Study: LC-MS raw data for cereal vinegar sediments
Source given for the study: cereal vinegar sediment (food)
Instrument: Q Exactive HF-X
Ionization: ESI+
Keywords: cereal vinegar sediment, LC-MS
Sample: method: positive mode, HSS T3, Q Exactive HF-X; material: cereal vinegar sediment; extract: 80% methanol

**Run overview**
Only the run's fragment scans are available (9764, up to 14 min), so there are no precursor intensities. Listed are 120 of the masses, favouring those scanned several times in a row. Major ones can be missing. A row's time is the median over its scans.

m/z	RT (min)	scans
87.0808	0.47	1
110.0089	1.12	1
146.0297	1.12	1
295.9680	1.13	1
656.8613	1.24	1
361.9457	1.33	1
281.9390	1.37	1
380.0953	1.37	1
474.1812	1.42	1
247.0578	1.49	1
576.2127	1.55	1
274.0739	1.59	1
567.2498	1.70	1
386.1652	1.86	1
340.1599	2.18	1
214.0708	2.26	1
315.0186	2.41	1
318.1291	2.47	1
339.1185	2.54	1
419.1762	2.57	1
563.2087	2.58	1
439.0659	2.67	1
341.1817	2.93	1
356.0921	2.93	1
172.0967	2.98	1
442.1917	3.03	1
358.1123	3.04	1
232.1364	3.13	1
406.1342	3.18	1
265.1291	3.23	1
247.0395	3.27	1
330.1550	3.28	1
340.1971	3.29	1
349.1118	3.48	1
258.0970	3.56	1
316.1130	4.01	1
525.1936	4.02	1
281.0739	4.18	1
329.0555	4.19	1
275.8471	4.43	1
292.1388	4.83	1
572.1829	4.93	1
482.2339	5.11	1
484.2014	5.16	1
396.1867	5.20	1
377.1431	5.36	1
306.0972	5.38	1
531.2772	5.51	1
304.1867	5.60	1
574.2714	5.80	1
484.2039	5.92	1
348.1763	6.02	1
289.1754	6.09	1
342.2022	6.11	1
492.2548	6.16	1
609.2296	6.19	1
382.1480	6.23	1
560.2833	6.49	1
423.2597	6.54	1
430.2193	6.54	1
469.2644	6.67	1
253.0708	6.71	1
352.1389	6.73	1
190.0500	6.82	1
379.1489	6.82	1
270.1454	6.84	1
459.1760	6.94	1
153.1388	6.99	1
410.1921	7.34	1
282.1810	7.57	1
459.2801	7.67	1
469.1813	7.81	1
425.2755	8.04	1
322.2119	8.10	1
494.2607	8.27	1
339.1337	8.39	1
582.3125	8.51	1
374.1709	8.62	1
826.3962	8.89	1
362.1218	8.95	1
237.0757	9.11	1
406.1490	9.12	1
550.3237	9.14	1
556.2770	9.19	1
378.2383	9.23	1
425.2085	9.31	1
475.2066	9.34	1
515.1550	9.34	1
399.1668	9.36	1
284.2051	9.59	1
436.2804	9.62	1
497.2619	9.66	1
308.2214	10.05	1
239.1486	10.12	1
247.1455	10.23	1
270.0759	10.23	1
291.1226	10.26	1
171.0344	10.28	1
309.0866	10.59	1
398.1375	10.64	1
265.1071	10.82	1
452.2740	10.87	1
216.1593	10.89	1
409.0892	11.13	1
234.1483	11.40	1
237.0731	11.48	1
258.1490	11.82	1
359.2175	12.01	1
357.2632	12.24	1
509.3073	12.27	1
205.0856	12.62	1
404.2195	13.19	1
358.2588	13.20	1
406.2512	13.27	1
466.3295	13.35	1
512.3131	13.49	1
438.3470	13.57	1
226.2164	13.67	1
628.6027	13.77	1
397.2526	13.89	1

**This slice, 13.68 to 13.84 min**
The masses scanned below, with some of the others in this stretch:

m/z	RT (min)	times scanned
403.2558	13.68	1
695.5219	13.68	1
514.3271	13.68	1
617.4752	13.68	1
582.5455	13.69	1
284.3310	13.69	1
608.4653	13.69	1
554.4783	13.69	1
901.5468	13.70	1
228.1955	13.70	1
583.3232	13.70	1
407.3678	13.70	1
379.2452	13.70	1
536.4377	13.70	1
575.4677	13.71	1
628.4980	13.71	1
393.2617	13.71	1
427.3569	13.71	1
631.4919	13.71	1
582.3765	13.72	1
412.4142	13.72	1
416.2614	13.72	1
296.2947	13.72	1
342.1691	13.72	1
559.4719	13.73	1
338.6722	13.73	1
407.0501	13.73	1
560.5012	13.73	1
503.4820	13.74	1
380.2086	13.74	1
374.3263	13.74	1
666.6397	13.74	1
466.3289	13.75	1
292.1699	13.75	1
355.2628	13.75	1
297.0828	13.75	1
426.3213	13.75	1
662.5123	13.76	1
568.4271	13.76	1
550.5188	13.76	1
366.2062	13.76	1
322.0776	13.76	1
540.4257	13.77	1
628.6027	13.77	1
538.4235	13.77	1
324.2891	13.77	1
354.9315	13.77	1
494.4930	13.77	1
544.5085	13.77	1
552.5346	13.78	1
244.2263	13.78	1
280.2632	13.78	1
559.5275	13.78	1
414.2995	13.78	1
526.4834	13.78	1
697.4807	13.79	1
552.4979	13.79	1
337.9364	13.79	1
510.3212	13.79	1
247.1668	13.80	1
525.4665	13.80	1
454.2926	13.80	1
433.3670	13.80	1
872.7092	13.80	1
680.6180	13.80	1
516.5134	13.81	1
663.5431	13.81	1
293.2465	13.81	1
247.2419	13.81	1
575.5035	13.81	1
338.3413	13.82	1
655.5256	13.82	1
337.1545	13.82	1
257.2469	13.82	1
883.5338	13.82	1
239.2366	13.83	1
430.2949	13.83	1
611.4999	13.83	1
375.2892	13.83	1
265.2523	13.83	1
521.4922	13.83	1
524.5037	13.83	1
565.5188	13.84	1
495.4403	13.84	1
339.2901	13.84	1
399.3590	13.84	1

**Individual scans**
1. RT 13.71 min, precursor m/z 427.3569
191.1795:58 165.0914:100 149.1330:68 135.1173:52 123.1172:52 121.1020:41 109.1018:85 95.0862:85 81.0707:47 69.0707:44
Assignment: Tentative composition C29H47O2+.
Annotated peaks: 69.0707 C5H9+; 81.0707 C6H9+; 95.0862 C7H11+; 109.1018 C8H13+; 121.1020 C9H13+; 123.1172 C9H15+; 135.1173 C10H15+; 149.1330 C11H17+; 165.0914 C10H13O2+; 191.1795 C14H23+
Structure candidates for C29H46O2 [M+H]+, most likely first: CC(C)=CCCC(C)=CCCC(C)CCCC1(C)CCc2c(C)c(O)c(C)c(C)c2O1 0.44; not listed 0.56

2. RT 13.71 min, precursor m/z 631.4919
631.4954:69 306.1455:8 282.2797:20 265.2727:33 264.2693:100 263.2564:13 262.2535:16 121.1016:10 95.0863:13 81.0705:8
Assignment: Low-mass fragments fit 121.1016 C9H13+, 95.0863 C7H11+, 81.0705 C6H9+.

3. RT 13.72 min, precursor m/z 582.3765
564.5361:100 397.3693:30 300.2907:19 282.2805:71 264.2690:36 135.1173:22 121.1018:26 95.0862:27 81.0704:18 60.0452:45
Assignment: Low-mass fragments fit 135.1173 C10H15+, 121.1018 C9H13+, 95.0862 C7H11+, 81.0704 C6H9+, 60.0452 C2H6NO+.

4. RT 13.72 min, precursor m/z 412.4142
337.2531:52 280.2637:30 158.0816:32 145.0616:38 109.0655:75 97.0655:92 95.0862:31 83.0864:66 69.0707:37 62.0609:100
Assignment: NAE 24:0, C26H53NO2, [M+H]+; N-acylethanolamine by its class-specific fragments. The spectrum gives chain length, not branching or attachment site.
Annotated peaks: 62.0609 C2H8NO+; 69.0707 C5H9+; 83.0864 C6H11+; 95.0862 C7H11+; 97.0655 C6H9O+; 109.0655 C7H9O+

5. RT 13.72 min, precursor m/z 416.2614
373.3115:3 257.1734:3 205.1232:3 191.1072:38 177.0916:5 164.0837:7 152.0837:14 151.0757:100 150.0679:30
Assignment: Candidate ion formulas, none certain: C19H39NNaO7+, score 0.34; C25H38NO2S+, score 0.25.

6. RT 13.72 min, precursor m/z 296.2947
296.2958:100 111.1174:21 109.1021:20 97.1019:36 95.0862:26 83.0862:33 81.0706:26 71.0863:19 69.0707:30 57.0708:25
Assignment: Level 3: related to FA 22:1 amide, with -C3H6 (-42.0470 Da). Likely C19H37NO, observed as [M+H]+. Most simply C3H6 fewer (shorter chain), position undetermined. The formula is firmer than the structure.
Annotated peaks: 57.0708 C4H9+; 69.0707 C5H9+; 71.0863 C5H11+; 81.0706 C6H9+; 83.0862 C6H11+; 95.0862 C7H11+; 97.1019 C7H13+; 109.1021 C8H13+; 111.1174 C8H15+; 296.2958 precursor

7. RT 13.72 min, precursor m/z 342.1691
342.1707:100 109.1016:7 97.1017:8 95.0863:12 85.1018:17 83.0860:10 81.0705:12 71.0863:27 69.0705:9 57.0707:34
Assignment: Tentative composition C20H24NO4+.
Annotated peaks: 57.0707 C4H9+; 69.0705 C5H9+; 71.0863 C5H11+; 81.0705 C6H9+; 83.0860 C6H11+; 85.1018 C6H13+; 95.0863 C7H11+; 97.1017 C7H13+; 109.1016 C8H13+; 342.1707 precursor

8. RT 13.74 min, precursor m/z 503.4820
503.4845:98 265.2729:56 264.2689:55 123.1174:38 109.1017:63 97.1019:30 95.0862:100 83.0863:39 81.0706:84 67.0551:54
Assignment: Tentative composition C34H63O2+.
Annotated peaks: 67.0551 C5H7+; 81.0706 C6H9+; 83.0863 C6H11+; 95.0862 C7H11+; 97.1019 C7H13+; 109.1017 C8H13+; 123.1174 C9H15+; 503.4845 precursor

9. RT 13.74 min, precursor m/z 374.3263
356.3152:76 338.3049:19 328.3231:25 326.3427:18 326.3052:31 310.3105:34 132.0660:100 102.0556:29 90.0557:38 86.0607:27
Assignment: Ion C21H44NO4+, likely [M+H]+ of C21H43NO4; structure open. Class: Carboxylic acids and derivatives.
Annotated peaks: 86.0607 C4H8NO+; 90.0557 C3H8NO2+; 102.0556 C4H8NO2+; 132.0660 C5H10NO3+; 328.3231 C20H42NO2+ (loss of CH2O2)
Structure candidates for C21H43NO4 [M+H]+, most likely first: CCCCCCCCCCCCCCCC(O)C(CO)NC(C)C(=O)O (in silico) 0.20; not listed 0.80

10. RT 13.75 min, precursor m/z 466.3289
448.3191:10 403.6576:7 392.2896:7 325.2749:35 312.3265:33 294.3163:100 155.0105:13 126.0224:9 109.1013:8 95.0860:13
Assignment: Ion C23H49NO6P+, likely [M+H]+ of C23H48NO6P; structure open. Class: Glycerophospholipids.
Annotated peaks: 95.0860 C7H11+; 109.1013 C8H13+; 155.0105 C3H8O5P+; 294.3163 C20H40N+; 312.3265 C20H42NO+; 325.2749 C20H37O3+; 448.3191 C23H47NO5P+ (loss of H2O)

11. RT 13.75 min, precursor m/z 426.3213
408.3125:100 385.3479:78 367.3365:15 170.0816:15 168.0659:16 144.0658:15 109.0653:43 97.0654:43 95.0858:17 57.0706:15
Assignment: Ion formula C24H44NO5+; adduct and structure open.
Annotated peaks: 57.0706 C4H9+; 95.0858 C7H11+; 97.0654 C6H9O+; 109.0653 C7H9O+; 144.0658 C6H10NO3+; 168.0659 C8H10NO3+; 170.0816 C8H12NO3+; 408.3125 C24H42NO4+ (loss of H2O)

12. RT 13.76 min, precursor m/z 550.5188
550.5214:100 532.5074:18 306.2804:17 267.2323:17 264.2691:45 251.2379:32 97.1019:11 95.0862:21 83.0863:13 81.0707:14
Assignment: Lipid: Cer 18:1;O2/17:1 (C35H67NO3, [M+H]+).
Annotated peaks: 81.0707 C6H9+; 83.0863 C6H11+; 95.0862 C7H11+; 97.1019 C7H13+; 251.2379 C17H31O+; 264.2691 C18H34N+; 267.2323 C17H31O2+; 306.2804 C20H36NO+; 550.5214 precursor

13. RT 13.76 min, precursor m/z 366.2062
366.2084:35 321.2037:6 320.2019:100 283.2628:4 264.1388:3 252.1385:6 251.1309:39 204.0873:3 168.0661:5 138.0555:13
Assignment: Ion C23H28NO3+, likely [M+H]+ of C23H27NO3; structure open.
Annotated peaks: 138.0555 C7H8NO2+; 168.0661 C8H10NO3+; 251.1309 C17H17NO+•; 252.1385 C17H18NO+; 320.2019 C22H26NO+ (loss of CH2O2); 366.2084 precursor

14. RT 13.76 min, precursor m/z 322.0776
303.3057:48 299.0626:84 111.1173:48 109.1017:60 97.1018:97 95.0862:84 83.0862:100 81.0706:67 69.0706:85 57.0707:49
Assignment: Low-mass fragments fit 111.1173 C8H15+, 109.1017 C8H13+, 97.1018 C7H13+, 95.0862 C7H11+, 83.0862 C6H11+, 81.0706 C6H9+, 69.0706 C5H9+, 57.0707 C4H9+.

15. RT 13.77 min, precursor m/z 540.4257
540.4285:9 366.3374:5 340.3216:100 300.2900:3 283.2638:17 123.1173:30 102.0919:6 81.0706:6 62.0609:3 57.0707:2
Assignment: Ion formula C31H58NO6+; adduct and structure open. Class: Fatty Acyls.
Annotated peaks: 81.0706 C6H9+; 102.0919 C5H12NO+; 123.1173 C9H15+; 283.2638 C18H35O2+; 340.3216 C21H42NO2+; 366.3374 C23H44NO2+; 540.4285 precursor

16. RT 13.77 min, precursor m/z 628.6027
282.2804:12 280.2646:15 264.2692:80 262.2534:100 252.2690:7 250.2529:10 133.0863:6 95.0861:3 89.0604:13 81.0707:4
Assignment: ceramide; Cer 42:3;O2; C42H79NO3; [M+H-H2O]+.
Annotated peaks: 252.2690 C17H34N+; 262.2534 C18H32N+; 264.2692 C18H34N+; 280.2646 C18H34NO+; 282.2804 C18H36NO+

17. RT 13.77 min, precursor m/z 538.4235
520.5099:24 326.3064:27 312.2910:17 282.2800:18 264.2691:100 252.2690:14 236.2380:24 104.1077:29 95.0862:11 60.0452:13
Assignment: Likely the lipid LPE O-23:0 (C28H60NO6P, [M+H]+).
Annotated peaks: 60.0452 C2H6NO+; 95.0862 C7H11+; 104.1077 C5H14NO+; 236.2380 C16H30N+; 252.2690 C17H34N+; 264.2691 C18H34N+; 282.2800 C18H36NO+; 312.2910 C19H38NO2+; 326.3064 C20H40NO2+

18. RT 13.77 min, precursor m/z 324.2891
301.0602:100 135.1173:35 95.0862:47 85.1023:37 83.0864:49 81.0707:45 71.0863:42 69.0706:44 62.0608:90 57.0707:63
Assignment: NAE 18:2, C20H37NO2, [M+H]+; N-acylethanolamine by its class-specific fragments.
Annotated peaks: 57.0707 C4H9+; 62.0608 C2H8NO+; 69.0706 C5H9+; 71.0863 C5H11+; 81.0707 C6H9+; 83.0864 C6H11+; 85.1023 C6H13+; 95.0862 C7H11+; 135.1173 C10H15+

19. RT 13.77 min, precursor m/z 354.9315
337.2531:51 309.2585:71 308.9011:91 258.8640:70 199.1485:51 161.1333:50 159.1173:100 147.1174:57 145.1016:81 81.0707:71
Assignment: Low-mass fragments fit 147.1174 C11H15+, 145.1016 C11H13+, 81.0707 C6H9+.

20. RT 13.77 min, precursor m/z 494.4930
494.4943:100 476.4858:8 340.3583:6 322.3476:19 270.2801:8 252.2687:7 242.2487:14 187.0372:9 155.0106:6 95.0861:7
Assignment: Likely the lipid Cer 32:0;O2 (C32H65NO3, [M+H-H2O]+).
Annotated peaks: 95.0861 C7H11+; 242.2487 C15H32NO+; 270.2801 C17H36NO+; 322.3476 C22H44N+; 340.3583 C22H46NO+; 476.4858 C32H62NO+ (loss of H2O); 494.4943 precursor

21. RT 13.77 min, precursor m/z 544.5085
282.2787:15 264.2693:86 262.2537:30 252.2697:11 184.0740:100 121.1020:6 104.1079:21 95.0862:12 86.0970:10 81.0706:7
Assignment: Cer 36:3;O2, C36H67NO3, [M+H-H2O]+; ceramide by its class-specific fragments.
Annotated peaks: 81.0706 C6H9+; 95.0862 C7H11+; 121.1020 C9H13+; 252.2697 C17H34N+; 262.2537 C18H32N+; 264.2693 C18H34N+

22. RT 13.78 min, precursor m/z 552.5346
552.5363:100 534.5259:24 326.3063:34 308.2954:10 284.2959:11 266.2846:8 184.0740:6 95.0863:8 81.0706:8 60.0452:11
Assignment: A weak lead: Cer 35:0;O3, C35H71NO4, [M+H-H2O]+.
Annotated peaks: 60.0452 C2H6NO+; 81.0706 C6H9+; 95.0863 C7H11+; 266.2846 C18H36N+; 284.2959 C18H38NO+; 308.2954 C20H38NO+; 326.3063 C20H40NO2+; 534.5259 C35H68NO2+ (loss of H2O); 552.5363 precursor

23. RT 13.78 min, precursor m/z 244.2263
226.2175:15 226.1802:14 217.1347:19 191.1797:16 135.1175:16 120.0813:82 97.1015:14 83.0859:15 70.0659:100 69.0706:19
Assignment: Ion formula C14H30NO2+; adduct and structure open.
Annotated peaks: 69.0706 C5H9+; 83.0859 C6H11+; 97.1015 C7H13+; 191.1797 C14H23+ (loss of 2 H2O + NH3); 226.2175 C14H28NO+ (loss of H2O)

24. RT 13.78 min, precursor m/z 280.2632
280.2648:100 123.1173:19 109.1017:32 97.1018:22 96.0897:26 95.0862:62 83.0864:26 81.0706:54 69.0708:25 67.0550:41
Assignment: Ion formula C18H34NO+; adduct and structure open. May be an in-source fragment.
Annotated peaks: 67.0550 C5H7+; 69.0708 C5H9+; 81.0706 C6H9+; 83.0864 C6H11+; 95.0862 C7H11+; 97.1018 C7H13+; 109.1017 C8H13+; 123.1173 C9H15+; 280.2648 precursor

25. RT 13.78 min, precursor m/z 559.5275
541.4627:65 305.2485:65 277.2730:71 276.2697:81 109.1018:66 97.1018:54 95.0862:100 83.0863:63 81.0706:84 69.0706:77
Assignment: Low-mass fragments fit 109.1018 C8H13+, 97.1018 C7H13+, 95.0862 C7H11+, 83.0863 C6H11+, 81.0706 C6H9+, 69.0706 C5H9+.

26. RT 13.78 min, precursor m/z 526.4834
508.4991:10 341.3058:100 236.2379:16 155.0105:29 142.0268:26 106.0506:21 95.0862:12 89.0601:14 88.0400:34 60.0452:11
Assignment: Tentative composition C32H64NO4+.
Annotated peaks: 60.0452 C2H6NO+; 88.0400 C3H6NO2+; 95.0862 C7H11+; 106.0506 C3H8NO3+; 236.2379 C16H30N+; 341.3058 C21H41O3+

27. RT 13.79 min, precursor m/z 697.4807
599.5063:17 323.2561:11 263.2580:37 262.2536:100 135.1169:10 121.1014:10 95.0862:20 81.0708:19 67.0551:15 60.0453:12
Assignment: Losses from the precursor: H3PO4 to 599.5063. Low-mass fragments fit 135.1169 C10H15+, 121.1014 C9H13+, 95.0862 C7H11+, 81.0708 C6H9+, 67.0551 C5H7+.

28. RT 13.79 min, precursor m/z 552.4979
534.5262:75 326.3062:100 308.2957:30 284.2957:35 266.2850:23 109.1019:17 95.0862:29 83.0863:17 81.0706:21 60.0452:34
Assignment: Tentative composition C34H66NO4+.
Annotated peaks: 60.0452 C2H6NO+; 81.0706 C6H9+; 83.0863 C6H11+; 95.0862 C7H11+; 109.1019 C8H13+; 266.2850 C18H36N+; 284.2957 C18H38NO+; 308.2957 C20H38NO+; 326.3062 C20H40NO2+

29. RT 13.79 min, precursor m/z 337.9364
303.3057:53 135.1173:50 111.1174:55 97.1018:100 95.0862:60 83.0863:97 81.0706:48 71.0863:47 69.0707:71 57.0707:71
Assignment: Low-mass fragments fit 135.1173 C10H15+, 111.1174 C8H15+, 97.1018 C7H13+, 95.0862 C7H11+, 83.0863 C6H11+, 81.0706 C6H9+, 71.0863 C5H11+, 69.0707 C5H9+, 57.0707 C4H9+.

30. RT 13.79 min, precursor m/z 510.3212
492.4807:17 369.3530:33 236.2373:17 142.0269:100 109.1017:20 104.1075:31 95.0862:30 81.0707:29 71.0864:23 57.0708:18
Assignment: Low-mass fragments fit 109.1017 C8H13+, 104.1075 C5H14NO+, 95.0862 C7H11+, 81.0707 C6H9+, 71.0864 C5H11+. Commonly read as 104.1075 (choline), though other structures fit.

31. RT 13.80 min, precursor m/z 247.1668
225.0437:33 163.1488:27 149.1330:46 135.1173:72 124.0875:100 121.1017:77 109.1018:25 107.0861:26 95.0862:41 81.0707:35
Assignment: Tentative composition C16H23O2+.
Annotated peaks: 81.0707 C6H9+; 95.0862 C7H11+; 107.0861 C8H11+; 109.1018 C8H13+; 121.1017 C9H13+; 135.1173 C10H15+; 149.1330 C11H17+ (loss of C5H6O2); 163.1488 C12H19+ (loss of C4H4O2)

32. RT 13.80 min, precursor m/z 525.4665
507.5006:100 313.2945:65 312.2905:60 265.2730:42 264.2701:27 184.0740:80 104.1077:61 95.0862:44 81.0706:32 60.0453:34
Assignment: Low-mass fragments fit 104.1077 C5H14NO+, 95.0862 C7H11+, 81.0706 C6H9+. Commonly read as 104.1077 (choline), though other structures fit.

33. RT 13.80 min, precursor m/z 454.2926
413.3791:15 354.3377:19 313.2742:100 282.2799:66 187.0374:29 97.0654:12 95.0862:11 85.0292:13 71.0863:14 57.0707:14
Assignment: lysophosphatidylethanolamine; LPE 16:0; C21H44NO7P; [M+H]+.
Annotated peaks: 57.0707 C4H9+; 71.0863 C5H11+; 85.0292 C4H5O2+; 95.0862 C7H11+; 97.0654 C6H9O+; 187.0374 C4H12O6P+; 282.2799 C18H36NO+; 313.2742 C19H37O3+

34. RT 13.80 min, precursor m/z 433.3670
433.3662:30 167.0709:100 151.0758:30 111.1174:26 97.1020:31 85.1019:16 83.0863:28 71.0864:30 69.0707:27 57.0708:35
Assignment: Low-mass fragments fit 111.1174 C8H15+, 97.1020 C7H13+, 85.1019 C6H13+, 83.0863 C6H11+, 71.0864 C5H11+, 69.0707 C5H9+.

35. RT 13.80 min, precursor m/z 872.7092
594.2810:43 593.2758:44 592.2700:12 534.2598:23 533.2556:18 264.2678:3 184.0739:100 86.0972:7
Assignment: Fragments are those of a phosphatidylcholine. Mass fits PC 42:1, C50H98NO8P, as [M+H]+.
Annotated peaks: 86.0972 C5H12N+; 184.0739 C5H15NO4P+

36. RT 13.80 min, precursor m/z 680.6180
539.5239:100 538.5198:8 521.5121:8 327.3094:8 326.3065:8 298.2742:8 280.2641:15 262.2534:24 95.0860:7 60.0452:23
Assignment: Ion formula C42H82NO5+; adduct and structure open.

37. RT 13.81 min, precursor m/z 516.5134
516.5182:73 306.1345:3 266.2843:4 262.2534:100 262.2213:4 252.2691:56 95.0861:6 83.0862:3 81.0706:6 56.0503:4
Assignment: Likely the lipid Cer 35:1;O2 (C35H69NO3, [M+H-2H2O]+).
Annotated peaks: 56.0503 C3H6N+; 81.0706 C6H9+; 95.0861 C7H11+; 252.2691 C17H34N+; 262.2534 C18H32N+; 516.5182 precursor

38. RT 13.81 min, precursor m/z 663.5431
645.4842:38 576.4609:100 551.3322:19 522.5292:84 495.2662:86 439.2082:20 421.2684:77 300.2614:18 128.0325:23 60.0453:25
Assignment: Ion formula C36H76N2O6P+; adduct and structure open.

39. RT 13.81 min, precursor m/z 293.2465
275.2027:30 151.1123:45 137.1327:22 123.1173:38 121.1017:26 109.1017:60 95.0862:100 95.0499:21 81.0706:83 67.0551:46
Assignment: Ion formula C19H33O2+; adduct and structure open. Class: Fatty Acyls.
Annotated peaks: 67.0551 C5H7+; 81.0706 C6H9+; 95.0499 C6H7O+; 95.0862 C7H11+; 109.1017 C8H13+; 121.1017 C9H13+; 123.1173 C9H15+; 137.1327 C10H17+; 151.1123 C10H15O+

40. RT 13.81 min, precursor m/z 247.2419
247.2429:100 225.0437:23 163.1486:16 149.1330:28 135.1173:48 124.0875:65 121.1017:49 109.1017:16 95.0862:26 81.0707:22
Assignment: Ion formula C18H31+; adduct and structure open.
Annotated peaks: 81.0707 C6H9+; 95.0862 C7H11+; 109.1017 C8H13+; 121.1017 C9H13+; 135.1173 C10H15+; 149.1330 C11H17+ (loss of C7H14); 163.1486 C12H19+ (loss of C6H12); 247.2429 precursor

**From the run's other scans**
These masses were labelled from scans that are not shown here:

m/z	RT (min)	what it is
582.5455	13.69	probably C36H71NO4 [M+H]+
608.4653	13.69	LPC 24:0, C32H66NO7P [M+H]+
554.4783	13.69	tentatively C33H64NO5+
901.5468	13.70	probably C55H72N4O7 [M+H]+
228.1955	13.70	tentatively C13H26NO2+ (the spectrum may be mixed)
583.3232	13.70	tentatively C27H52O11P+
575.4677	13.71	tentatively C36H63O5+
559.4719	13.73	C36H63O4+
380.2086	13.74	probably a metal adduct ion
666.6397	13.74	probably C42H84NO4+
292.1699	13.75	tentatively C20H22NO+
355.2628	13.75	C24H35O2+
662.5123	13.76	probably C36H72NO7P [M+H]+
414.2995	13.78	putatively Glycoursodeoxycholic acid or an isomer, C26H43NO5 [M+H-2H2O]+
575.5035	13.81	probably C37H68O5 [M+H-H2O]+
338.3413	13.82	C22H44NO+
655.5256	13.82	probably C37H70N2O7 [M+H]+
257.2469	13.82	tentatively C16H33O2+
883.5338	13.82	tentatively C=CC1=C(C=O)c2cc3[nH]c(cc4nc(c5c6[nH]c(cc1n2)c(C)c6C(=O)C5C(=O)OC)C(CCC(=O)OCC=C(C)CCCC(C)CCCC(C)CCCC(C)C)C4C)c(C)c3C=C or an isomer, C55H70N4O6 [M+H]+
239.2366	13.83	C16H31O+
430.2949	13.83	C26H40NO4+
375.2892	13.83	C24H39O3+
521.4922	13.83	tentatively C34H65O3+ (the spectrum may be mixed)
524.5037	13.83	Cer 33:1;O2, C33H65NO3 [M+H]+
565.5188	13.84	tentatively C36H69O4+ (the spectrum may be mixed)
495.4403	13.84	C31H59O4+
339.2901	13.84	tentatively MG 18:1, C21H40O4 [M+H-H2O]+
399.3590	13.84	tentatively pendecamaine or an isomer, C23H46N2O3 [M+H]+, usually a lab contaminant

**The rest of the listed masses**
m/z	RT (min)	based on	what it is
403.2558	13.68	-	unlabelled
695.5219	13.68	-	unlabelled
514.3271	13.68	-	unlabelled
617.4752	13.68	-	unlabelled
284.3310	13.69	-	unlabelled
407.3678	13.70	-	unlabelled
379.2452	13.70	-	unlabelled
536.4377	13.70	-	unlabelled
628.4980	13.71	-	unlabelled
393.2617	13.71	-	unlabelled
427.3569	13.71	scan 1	tentatively C29H47O2+
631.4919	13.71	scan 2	unlabelled
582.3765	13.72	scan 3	unlabelled
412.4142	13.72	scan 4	NAE 24:0, C26H53NO2 [M+H]+
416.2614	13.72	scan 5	unlabelled
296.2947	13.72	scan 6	probably C19H37NO [M+H]+
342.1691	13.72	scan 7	tentatively C20H24NO4+
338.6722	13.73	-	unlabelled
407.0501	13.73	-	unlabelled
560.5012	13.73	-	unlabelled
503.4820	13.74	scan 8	tentatively C34H63O2+
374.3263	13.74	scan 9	probably C21H43NO4 [M+H]+
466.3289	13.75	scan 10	probably C23H48NO6P [M+H]+
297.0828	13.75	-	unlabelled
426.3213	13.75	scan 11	C24H44NO5+
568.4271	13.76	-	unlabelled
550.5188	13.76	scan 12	Cer 18:1;O2/17:1, C35H67NO3 [M+H]+
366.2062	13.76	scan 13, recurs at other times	probably C23H27NO3 [M+H]+ (perhaps background, or a peak's tail)
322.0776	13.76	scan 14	unlabelled
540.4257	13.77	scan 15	C31H58NO6+
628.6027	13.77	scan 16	Cer 42:3;O2, C42H79NO3 [M+H-H2O]+
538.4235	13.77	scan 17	likely LPE O-23:0, C28H60NO6P [M+H]+
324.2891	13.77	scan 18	NAE 18:2, C20H37NO2 [M+H]+
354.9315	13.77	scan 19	unlabelled
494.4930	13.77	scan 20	likely Cer 32:0;O2, C32H65NO3 [M+H-H2O]+
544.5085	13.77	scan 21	Cer 36:3;O2, C36H67NO3 [M+H-H2O]+
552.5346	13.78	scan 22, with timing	tentatively Cer 35:0;O3, C35H71NO4 [M+H-H2O]+, though it may just be [M+H]+ of the molecule that gives 516.5134 (likely Cer 35:1;O2)
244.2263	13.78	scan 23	C14H30NO2+
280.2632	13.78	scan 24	C18H34NO+
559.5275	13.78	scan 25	unlabelled
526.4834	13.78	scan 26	tentatively C32H64NO4+
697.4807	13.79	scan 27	unlabelled
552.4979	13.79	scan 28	tentatively C34H66NO4+
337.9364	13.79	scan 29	unlabelled
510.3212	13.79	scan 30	unlabelled
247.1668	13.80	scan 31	tentatively C16H23O2+
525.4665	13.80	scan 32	unlabelled
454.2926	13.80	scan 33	LPE 16:0, C21H44NO7P [M+H]+
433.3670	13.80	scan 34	unlabelled
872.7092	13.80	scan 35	PC 42:1, C50H98NO8P [M+H]+
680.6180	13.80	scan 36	probably C42H82NO5+
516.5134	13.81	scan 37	likely Cer 35:1;O2, C35H69NO3 [M+H-2H2O]+
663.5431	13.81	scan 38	probably C36H76N2O6P+
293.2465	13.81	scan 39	C19H33O2+
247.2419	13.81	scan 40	C18H31+
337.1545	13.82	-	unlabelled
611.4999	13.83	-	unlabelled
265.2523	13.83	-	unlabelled